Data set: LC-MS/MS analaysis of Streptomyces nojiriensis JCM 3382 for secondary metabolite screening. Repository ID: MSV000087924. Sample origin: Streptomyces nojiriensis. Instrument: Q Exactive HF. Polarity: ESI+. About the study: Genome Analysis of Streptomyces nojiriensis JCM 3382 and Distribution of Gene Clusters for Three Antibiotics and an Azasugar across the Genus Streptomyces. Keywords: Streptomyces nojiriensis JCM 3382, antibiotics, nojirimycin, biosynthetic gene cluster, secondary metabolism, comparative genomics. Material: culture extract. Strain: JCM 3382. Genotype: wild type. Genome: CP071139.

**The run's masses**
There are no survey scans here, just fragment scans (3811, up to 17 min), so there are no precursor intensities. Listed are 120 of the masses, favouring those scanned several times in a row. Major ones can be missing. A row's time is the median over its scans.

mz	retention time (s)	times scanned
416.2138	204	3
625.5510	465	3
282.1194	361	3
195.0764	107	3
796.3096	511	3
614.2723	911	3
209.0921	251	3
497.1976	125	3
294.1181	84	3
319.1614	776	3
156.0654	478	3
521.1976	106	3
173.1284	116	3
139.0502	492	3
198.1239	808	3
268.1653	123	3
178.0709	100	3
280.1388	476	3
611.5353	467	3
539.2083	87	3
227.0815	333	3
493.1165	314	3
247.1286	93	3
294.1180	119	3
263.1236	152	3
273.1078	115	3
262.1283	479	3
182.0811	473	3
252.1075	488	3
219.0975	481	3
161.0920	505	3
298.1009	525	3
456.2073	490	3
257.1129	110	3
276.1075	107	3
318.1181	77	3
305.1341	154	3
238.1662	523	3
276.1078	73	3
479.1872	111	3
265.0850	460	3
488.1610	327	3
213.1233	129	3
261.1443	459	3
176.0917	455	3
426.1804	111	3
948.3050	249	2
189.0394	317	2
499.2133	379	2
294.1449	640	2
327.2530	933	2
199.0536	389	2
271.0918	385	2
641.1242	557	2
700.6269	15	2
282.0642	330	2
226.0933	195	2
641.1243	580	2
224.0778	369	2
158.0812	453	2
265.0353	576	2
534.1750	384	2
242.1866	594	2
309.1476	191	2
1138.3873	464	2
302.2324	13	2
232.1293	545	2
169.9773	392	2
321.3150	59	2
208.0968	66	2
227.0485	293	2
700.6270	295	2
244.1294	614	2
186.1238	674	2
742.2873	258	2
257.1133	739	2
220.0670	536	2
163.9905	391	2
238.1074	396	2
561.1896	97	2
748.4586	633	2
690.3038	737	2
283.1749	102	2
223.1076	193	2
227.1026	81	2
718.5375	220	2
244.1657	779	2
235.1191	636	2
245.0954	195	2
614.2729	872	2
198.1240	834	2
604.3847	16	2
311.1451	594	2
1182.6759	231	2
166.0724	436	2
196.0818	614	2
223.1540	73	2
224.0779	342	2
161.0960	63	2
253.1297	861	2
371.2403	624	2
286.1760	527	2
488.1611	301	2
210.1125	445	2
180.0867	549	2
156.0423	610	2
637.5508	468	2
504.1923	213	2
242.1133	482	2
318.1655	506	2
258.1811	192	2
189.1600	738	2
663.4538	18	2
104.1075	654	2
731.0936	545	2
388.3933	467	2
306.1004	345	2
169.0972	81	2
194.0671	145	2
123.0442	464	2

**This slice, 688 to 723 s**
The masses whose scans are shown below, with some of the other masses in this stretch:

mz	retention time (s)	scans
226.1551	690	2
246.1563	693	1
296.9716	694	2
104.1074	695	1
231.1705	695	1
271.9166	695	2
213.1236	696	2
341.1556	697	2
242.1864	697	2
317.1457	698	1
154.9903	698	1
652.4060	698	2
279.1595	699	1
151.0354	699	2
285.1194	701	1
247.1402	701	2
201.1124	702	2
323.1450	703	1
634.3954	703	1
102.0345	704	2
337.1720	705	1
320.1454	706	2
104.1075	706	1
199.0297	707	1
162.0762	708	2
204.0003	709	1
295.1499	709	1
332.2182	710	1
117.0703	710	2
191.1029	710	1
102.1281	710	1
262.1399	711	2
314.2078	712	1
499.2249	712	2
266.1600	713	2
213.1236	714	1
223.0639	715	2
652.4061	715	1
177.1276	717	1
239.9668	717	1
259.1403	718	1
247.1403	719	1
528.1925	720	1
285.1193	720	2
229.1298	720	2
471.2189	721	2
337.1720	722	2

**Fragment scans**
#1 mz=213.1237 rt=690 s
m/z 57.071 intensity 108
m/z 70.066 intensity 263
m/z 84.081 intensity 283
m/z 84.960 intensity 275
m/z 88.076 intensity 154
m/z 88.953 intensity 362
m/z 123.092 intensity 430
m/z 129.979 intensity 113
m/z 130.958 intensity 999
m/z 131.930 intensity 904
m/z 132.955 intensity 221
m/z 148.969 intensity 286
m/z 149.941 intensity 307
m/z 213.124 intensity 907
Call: Precursor loses C5H7NO3 to 84.081. Fragments with one fitting formula: 123.092 C7H11N2+, 88.076 C4H10NO+, 84.081 C5H10N+. No confident formula. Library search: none.

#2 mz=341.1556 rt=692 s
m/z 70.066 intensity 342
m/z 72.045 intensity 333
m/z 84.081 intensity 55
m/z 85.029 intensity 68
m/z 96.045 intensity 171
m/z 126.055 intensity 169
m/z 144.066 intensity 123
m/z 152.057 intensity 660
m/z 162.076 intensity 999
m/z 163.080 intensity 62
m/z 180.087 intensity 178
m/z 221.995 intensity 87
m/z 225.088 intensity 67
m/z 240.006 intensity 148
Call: Ion C12H25N2O9+, likely [M+H]+ of C12H24N2O9; structure open. Confidence 0.90.
Fragment ions: 70.066: C4H8N+; 72.045: C3H6NO+; 84.081: C5H10N+; 85.029: C4H5O2+; 96.045: C5H6NO+; 126.055: C6H8NO2+; 144.066: C6H10NO3+; 162.076: C6H12NO4+; 180.087: C6H14NO5+; 225.088: C10H13N2O4+

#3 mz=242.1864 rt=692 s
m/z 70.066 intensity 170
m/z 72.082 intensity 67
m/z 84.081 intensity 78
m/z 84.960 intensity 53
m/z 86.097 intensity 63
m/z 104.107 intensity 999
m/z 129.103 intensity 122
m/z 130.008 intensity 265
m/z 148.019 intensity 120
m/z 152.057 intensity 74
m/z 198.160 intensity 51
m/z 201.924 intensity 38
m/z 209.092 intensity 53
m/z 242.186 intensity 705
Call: Fragments with one fitting formula: 129.103 C6H13N2O+, 104.107 C5H14NO+, 86.097 C5H12N+, 84.081 C5H10N+. Tentative formulas, best first: C12H24N3O2+, score 0.12. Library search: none.

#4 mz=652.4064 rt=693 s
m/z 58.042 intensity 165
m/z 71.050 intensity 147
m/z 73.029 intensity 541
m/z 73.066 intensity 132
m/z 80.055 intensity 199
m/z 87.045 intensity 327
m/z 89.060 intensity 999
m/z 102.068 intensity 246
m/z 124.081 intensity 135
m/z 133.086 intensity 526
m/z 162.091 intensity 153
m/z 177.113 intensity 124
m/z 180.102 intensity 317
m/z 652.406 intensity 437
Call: Fragments with one fitting formula: 162.091 C10H12NO+, 133.086 C6H13O3+, 89.060 C4H9O2+, 87.045 C4H7O2+. No confident formula. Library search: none.

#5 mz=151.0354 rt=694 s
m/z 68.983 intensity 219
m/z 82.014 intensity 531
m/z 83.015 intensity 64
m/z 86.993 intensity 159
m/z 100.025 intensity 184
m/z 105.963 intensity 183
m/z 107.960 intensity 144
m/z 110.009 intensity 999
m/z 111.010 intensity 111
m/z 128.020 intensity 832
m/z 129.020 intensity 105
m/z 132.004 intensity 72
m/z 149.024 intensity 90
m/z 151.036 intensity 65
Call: No confident formula. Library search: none.

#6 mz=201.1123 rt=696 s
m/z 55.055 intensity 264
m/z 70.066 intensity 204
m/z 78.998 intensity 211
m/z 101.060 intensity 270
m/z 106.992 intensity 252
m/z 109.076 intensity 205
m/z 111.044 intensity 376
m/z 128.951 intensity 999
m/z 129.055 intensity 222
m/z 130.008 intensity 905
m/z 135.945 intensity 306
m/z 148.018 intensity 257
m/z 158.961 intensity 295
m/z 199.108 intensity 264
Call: Precursor loses C6H10O4 to 55.055. Fragments with one fitting formula: 129.055 C6H9O3+, 111.044 C6H7O2+, 109.076 C6H9N2+, 101.060 C5H9O2+. No confident formula. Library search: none.

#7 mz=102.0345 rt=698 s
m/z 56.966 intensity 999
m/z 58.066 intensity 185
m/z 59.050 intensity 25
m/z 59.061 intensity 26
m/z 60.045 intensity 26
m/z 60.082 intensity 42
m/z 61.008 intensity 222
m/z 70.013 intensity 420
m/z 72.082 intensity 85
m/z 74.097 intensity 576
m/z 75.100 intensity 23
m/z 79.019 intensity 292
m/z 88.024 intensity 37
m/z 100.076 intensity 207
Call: No confident formula. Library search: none.

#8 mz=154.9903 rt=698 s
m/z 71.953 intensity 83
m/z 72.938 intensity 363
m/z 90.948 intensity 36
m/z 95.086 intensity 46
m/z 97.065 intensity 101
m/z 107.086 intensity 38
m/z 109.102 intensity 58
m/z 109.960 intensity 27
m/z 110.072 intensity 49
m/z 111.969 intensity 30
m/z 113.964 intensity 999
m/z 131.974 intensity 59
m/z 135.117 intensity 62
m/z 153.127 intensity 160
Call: Probably not a sample metabolite as such: iron adduct ion, FeC4H7N2O+. Confidence 0.95.

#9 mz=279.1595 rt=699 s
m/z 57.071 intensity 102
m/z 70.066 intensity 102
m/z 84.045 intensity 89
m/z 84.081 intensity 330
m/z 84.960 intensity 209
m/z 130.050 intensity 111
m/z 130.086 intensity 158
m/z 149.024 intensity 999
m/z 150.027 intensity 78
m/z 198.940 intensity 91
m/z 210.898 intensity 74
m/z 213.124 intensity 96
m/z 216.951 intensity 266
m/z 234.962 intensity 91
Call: Fragments with one fitting formula: 149.024 C8H5O3+, 130.086 C6H12NO2+, 84.081 C5H10N+, 84.045 C4H6NO+. No confident formula. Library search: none.

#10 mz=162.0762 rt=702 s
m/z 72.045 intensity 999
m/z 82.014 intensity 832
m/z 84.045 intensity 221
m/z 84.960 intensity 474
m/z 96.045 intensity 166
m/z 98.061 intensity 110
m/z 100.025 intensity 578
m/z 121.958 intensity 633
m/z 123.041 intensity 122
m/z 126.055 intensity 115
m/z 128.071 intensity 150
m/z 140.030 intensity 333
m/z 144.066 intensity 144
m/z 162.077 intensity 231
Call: Ion C6H12NO4+, likely [M+H]+ of C6H11NO4; structure open. Confidence 0.73.
Chance of each structure: Glucosamine, NC1C(O)OC(CO)C(O)C1O as [M+H-H2O]+: 0.09; 6-oxa-8-azabicyclo[3.2.1]octane-2,3,4-triol, OC1C2COC(N2)C(O)C1O as [M+H]+: 0.07; 3-(hydroxymethyl)-2-oxa-7-azabicyclo[4.1.0]heptane-4,5-diol, OCC1OC2NC2C(O)C1O as [M+H]+: 0.04; something else: 0.80
Fragment ions: 72.045: C3H6NO+; 84.045: C4H6NO+; 96.045: C5H6NO+; 98.061: C5H8NO+; 126.055: C6H8NO2+; 144.066: C6H10NO3+; 162.077: precursor

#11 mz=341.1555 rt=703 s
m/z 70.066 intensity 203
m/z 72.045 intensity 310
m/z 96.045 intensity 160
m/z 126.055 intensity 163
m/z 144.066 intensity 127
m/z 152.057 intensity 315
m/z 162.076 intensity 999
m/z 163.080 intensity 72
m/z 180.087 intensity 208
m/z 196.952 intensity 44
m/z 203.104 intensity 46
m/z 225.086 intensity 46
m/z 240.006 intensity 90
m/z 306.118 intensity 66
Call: Ion C12H25N2O9+, likely [M+H]+ of C12H24N2O9; structure open. Confidence 0.95.
Fragment ions: 70.066: C4H8N+; 72.045: C3H6NO+; 96.045: C5H6NO+; 126.055: C6H8NO2+; 144.066: C6H10NO3+; 152.057: C4H10NO5+; 162.076: C6H12NO4+; 180.087: C6H14NO5+; 203.104: C8H15N2O4+

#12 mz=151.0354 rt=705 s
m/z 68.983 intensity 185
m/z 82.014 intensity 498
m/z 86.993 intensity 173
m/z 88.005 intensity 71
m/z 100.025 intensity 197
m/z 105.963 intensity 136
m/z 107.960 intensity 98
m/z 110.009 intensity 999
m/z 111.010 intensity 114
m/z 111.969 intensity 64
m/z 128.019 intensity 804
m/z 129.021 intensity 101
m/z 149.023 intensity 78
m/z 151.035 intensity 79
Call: No confident formula. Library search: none.

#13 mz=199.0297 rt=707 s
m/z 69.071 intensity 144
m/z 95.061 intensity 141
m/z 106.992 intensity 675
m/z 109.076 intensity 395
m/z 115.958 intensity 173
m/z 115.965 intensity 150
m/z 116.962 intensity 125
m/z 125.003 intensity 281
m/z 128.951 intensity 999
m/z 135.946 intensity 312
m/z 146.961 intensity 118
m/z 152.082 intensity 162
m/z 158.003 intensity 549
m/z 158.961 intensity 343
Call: Fragments with one fitting formula: 95.061 C5H7N2+. No confident formula. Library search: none.

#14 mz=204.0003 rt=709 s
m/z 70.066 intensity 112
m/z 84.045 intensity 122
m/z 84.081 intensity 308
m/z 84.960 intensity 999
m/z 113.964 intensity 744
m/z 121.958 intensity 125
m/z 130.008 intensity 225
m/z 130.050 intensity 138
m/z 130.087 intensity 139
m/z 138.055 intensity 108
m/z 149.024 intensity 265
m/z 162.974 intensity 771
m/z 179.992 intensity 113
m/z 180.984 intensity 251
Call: No confident formula. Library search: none.

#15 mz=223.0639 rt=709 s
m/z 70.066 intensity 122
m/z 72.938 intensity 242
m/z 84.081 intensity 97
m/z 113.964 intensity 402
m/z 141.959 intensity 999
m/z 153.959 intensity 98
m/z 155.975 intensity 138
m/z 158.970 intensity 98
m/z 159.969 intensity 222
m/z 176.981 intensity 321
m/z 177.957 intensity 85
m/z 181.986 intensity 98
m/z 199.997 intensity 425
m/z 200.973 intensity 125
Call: Fragments with one fitting formula: 84.081 C5H10N+. No confident formula. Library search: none.

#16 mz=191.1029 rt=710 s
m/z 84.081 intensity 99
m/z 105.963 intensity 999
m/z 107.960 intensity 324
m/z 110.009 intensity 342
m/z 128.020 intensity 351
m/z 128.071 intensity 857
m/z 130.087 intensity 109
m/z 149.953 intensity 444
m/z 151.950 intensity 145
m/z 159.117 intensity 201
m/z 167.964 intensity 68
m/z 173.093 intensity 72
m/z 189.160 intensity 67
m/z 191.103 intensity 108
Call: The ion is C7H15N2O4+. May be an in-source fragment. Some main peaks are unassigned, so the spectrum may be mixed.

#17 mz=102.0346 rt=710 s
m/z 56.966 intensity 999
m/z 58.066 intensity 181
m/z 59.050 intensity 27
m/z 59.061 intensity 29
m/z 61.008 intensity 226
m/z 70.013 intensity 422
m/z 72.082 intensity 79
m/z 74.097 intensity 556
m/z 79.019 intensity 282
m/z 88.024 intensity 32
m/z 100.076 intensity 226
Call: No confident formula. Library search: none.

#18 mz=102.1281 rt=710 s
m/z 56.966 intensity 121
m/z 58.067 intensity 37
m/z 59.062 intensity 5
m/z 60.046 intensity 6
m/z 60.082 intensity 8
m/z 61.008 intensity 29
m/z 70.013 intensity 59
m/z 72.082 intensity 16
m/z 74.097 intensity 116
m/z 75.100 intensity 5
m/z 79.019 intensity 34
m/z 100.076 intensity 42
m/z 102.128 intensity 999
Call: Ion formula probably C6H16N+. This scan alone may not settle the call.

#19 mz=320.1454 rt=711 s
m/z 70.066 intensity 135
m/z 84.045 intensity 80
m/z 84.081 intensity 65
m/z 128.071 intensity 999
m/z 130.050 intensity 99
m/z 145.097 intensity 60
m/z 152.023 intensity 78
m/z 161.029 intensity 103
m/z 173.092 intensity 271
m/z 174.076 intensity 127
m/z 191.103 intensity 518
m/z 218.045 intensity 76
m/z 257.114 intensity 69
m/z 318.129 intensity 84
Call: Tentatively gamma-glutamyl-meso-diaminopimelic acid, NC(CCCC(NC(=O)CCC(N)C(=O)O)C(=O)O)C(=O)O or a related isomer (C12H21N3O7, [M+H]+). Confidence 0.51. Likely class: Carboxylic acids and derivatives.
Chance of each structure for C12H21N3O7 [M+H]+: gamma-glutamyl-meso-diaminopimelic acid, NC(CCCC(NC(=O)CCC(N)C(=O)O)C(=O)O)C(=O)O: 0.26; something else: 0.74
Fragment ions: 70.066: C4H8N+; 84.045: C4H6NO+; 84.081: C5H10N+; 128.071: C6H10NO2+; 130.050: C5H8NO3+; 145.097: C6H13N2O2+; 173.092: C7H13N2O3+; 174.076: C7H12NO4+; 191.103: C7H15N2O4+; 257.114: C11H17N2O5+

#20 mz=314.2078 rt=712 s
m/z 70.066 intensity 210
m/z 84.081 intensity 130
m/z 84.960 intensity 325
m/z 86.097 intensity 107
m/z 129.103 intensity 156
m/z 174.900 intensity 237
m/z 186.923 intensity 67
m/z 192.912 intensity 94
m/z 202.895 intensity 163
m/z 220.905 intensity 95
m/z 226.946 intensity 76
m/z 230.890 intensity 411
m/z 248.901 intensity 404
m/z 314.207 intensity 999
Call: Fragments with one fitting formula: 129.103 C6H13N2O+, 86.097 C5H12N+, 84.081 C5H10N+. No confident formula. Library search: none.

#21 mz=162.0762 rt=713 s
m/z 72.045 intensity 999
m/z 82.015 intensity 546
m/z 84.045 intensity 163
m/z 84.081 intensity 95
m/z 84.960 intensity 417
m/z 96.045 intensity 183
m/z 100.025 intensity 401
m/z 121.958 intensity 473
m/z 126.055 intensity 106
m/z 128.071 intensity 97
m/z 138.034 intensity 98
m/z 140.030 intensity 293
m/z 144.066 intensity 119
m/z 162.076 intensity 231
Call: Ion C6H12NO4+, likely [M+H]+ of C6H11NO4; structure open. Confidence 0.74.
Chance of each structure: Glucosamine, NC1C(O)OC(CO)C(O)C1O as [M+H-H2O]+: 0.09; 6-oxa-8-azabicyclo[3.2.1]octane-2,3,4-triol, OC1C2COC(N2)C(O)C1O as [M+H]+: 0.07; 3-(hydroxymethyl)-2-oxa-7-azabicyclo[4.1.0]heptane-4,5-diol, OCC1OC2NC2C(O)C1O as [M+H]+: 0.04; something else: 0.80
Fragment ions: 72.045: C3H6NO+; 84.045: C4H6NO+; 84.081: C5H10N+; 96.045: C5H6NO+; 126.055: C6H8NO2+; 144.066: C6H10NO3+; 162.076: precursor

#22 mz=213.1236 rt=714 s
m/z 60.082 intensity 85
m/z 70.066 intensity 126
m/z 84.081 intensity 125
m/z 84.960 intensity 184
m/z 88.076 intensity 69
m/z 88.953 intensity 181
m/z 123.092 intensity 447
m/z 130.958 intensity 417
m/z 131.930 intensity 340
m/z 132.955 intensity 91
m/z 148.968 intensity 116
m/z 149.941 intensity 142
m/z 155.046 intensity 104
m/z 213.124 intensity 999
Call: Ion formula probably C10H17N2O3+. The call may need more than this one scan.

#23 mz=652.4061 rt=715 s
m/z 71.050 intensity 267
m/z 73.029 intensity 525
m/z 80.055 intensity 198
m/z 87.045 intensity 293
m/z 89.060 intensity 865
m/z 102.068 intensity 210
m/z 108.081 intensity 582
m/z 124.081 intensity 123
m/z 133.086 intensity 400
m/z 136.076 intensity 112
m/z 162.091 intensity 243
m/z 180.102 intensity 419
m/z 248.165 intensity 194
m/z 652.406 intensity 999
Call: Ion formula probably C35H58NO10+. The call may need more than this one scan. Confidence 0.56.
Fragment ions: 71.050: C4H7O+; 73.029: C3H5O2+; 87.045: C4H7O2+; 162.091: C10H12NO+; 180.102: C10H14NO2+; 248.165: C15H22NO2+; 652.406: precursor

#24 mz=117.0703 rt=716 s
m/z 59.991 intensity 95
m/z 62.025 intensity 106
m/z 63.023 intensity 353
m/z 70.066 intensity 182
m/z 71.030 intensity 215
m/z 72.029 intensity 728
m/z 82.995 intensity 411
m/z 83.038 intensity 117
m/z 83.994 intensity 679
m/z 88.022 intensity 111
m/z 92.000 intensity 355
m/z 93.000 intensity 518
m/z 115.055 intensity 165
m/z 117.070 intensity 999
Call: Precursor loses C2H6O to 71.030. Fragments with one fitting formula: 115.055 C9H7+, 63.023 C5H3+. No confident formula. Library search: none.

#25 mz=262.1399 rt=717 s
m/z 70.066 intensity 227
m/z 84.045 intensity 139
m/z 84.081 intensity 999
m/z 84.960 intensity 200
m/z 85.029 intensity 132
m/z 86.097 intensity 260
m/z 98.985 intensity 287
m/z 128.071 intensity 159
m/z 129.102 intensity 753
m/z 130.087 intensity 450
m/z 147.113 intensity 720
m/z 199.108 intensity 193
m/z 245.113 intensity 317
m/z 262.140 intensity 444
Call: Tentatively Alpha-Aspartyl-lysine, NCCCCC(NC(=O)C(N)CC(=O)O)C(=O)O or a related isomer (C10H19N3O5, [M+H]+). Confidence 0.52.
Chance of each structure for C10H19N3O5 [M+H]+: Alpha-Aspartyl-lysine, NCCCCC(NC(=O)C(N)CC(=O)O)C(=O)O: 0.12; something else: 0.88
Fragment ions: 70.066: C4H8N+; 84.045: C4H6NO+; 84.081: C5H10N+; 85.029: C4H5O2+; 86.097: C5H12N+; 128.071: C6H10NO2+; 129.102: C6H13N2O+; 130.087: C6H12NO2+; 147.113: C6H15N2O2+; 199.108: C9H15N2O3+; 245.113: C10H17N2O5+; 262.140: precursor

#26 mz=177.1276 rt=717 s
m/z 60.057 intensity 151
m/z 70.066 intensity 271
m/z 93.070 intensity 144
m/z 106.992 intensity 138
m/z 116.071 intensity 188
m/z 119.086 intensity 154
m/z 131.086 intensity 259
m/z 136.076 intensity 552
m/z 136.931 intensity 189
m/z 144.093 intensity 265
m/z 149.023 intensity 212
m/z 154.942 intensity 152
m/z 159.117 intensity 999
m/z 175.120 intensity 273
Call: Precursor loses H2O to 159.117, C2H6O to 131.086. Fragments with one fitting formula: 159.117 C12H15+, 131.086 C10H11+, 119.086 C9H11+, 93.070 C7H9+. No confident formula. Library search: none.

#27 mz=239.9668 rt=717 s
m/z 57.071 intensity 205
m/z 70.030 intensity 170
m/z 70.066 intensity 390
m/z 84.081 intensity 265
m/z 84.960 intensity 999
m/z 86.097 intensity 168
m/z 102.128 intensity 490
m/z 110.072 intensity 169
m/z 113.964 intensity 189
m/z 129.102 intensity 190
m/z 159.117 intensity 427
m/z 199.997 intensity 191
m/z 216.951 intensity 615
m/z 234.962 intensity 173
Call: No confident formula. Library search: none.

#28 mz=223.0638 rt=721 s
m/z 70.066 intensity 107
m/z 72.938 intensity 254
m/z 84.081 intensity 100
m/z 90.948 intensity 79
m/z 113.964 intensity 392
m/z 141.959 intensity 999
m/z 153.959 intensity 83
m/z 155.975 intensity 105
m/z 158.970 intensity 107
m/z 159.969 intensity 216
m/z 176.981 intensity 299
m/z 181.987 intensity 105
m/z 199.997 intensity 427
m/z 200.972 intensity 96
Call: Fragments with one fitting formula: 84.081 C5H10N+. No confident formula. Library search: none.

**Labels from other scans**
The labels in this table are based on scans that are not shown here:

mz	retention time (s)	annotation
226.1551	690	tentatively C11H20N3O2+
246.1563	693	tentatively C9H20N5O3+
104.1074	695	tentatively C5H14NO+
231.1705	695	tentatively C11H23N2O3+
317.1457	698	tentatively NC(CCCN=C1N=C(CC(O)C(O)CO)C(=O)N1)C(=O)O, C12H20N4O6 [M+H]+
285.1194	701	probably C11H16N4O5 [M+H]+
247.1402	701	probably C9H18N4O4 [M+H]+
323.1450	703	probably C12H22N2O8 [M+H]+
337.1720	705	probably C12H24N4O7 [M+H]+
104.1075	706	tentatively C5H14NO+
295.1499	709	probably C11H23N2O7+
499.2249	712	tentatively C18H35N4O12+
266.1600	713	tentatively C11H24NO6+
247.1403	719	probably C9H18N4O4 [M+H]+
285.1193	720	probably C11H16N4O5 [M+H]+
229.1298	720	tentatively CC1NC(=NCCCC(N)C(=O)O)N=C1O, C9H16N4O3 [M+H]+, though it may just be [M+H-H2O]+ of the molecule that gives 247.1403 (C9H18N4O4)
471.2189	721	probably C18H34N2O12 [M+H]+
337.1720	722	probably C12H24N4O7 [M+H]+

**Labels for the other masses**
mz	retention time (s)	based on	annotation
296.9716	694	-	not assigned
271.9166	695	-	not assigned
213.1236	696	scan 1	not assigned
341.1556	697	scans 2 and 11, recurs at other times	probably C12H24N2O9 [M+H]+ (perhaps background, or a peak's tail)
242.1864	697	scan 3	not assigned
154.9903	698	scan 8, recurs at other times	probably an iron adduct ion (perhaps background, or a peak's tail)
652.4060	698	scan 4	not assigned
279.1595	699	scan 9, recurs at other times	not assigned (perhaps background, or a peak's tail)
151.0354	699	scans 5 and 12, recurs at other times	not assigned (perhaps background, or a peak's tail)
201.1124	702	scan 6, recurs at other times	not assigned (perhaps background, or a peak's tail)
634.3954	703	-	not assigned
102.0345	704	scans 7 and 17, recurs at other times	not assigned (perhaps background, or a peak's tail)
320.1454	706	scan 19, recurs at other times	tentatively gamma-glutamyl-meso-diaminopimelic acid or an isomer, C12H21N3O7 [M+H]+ (perhaps background, or a peak's tail)
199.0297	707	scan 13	not assigned
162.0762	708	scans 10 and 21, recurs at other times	probably C6H11NO4 [M+H]+ (perhaps background, or a peak's tail)
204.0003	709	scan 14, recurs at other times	not assigned (perhaps background, or a peak's tail)
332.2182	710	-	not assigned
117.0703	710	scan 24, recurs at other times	not assigned (perhaps background, or a peak's tail)
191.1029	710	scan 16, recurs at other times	probably C7H15N2O4+ (the spectrum may be mixed) (perhaps background, or a peak's tail)
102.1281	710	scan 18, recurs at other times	tentatively C6H16N+ (perhaps background, or a peak's tail)
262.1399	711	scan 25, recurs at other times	tentatively Alpha-Aspartyl-lysine or an isomer, C10H19N3O5 [M+H]+ (perhaps background, or a peak's tail)
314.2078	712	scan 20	not assigned
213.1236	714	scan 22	tentatively C10H17N2O3+
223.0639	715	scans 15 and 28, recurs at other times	not assigned (perhaps background, or a peak's tail)
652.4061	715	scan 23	tentatively C35H58NO10+
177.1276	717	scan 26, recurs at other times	not assigned (perhaps background, or a peak's tail)
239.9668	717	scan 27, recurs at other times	not assigned (perhaps background, or a peak's tail)
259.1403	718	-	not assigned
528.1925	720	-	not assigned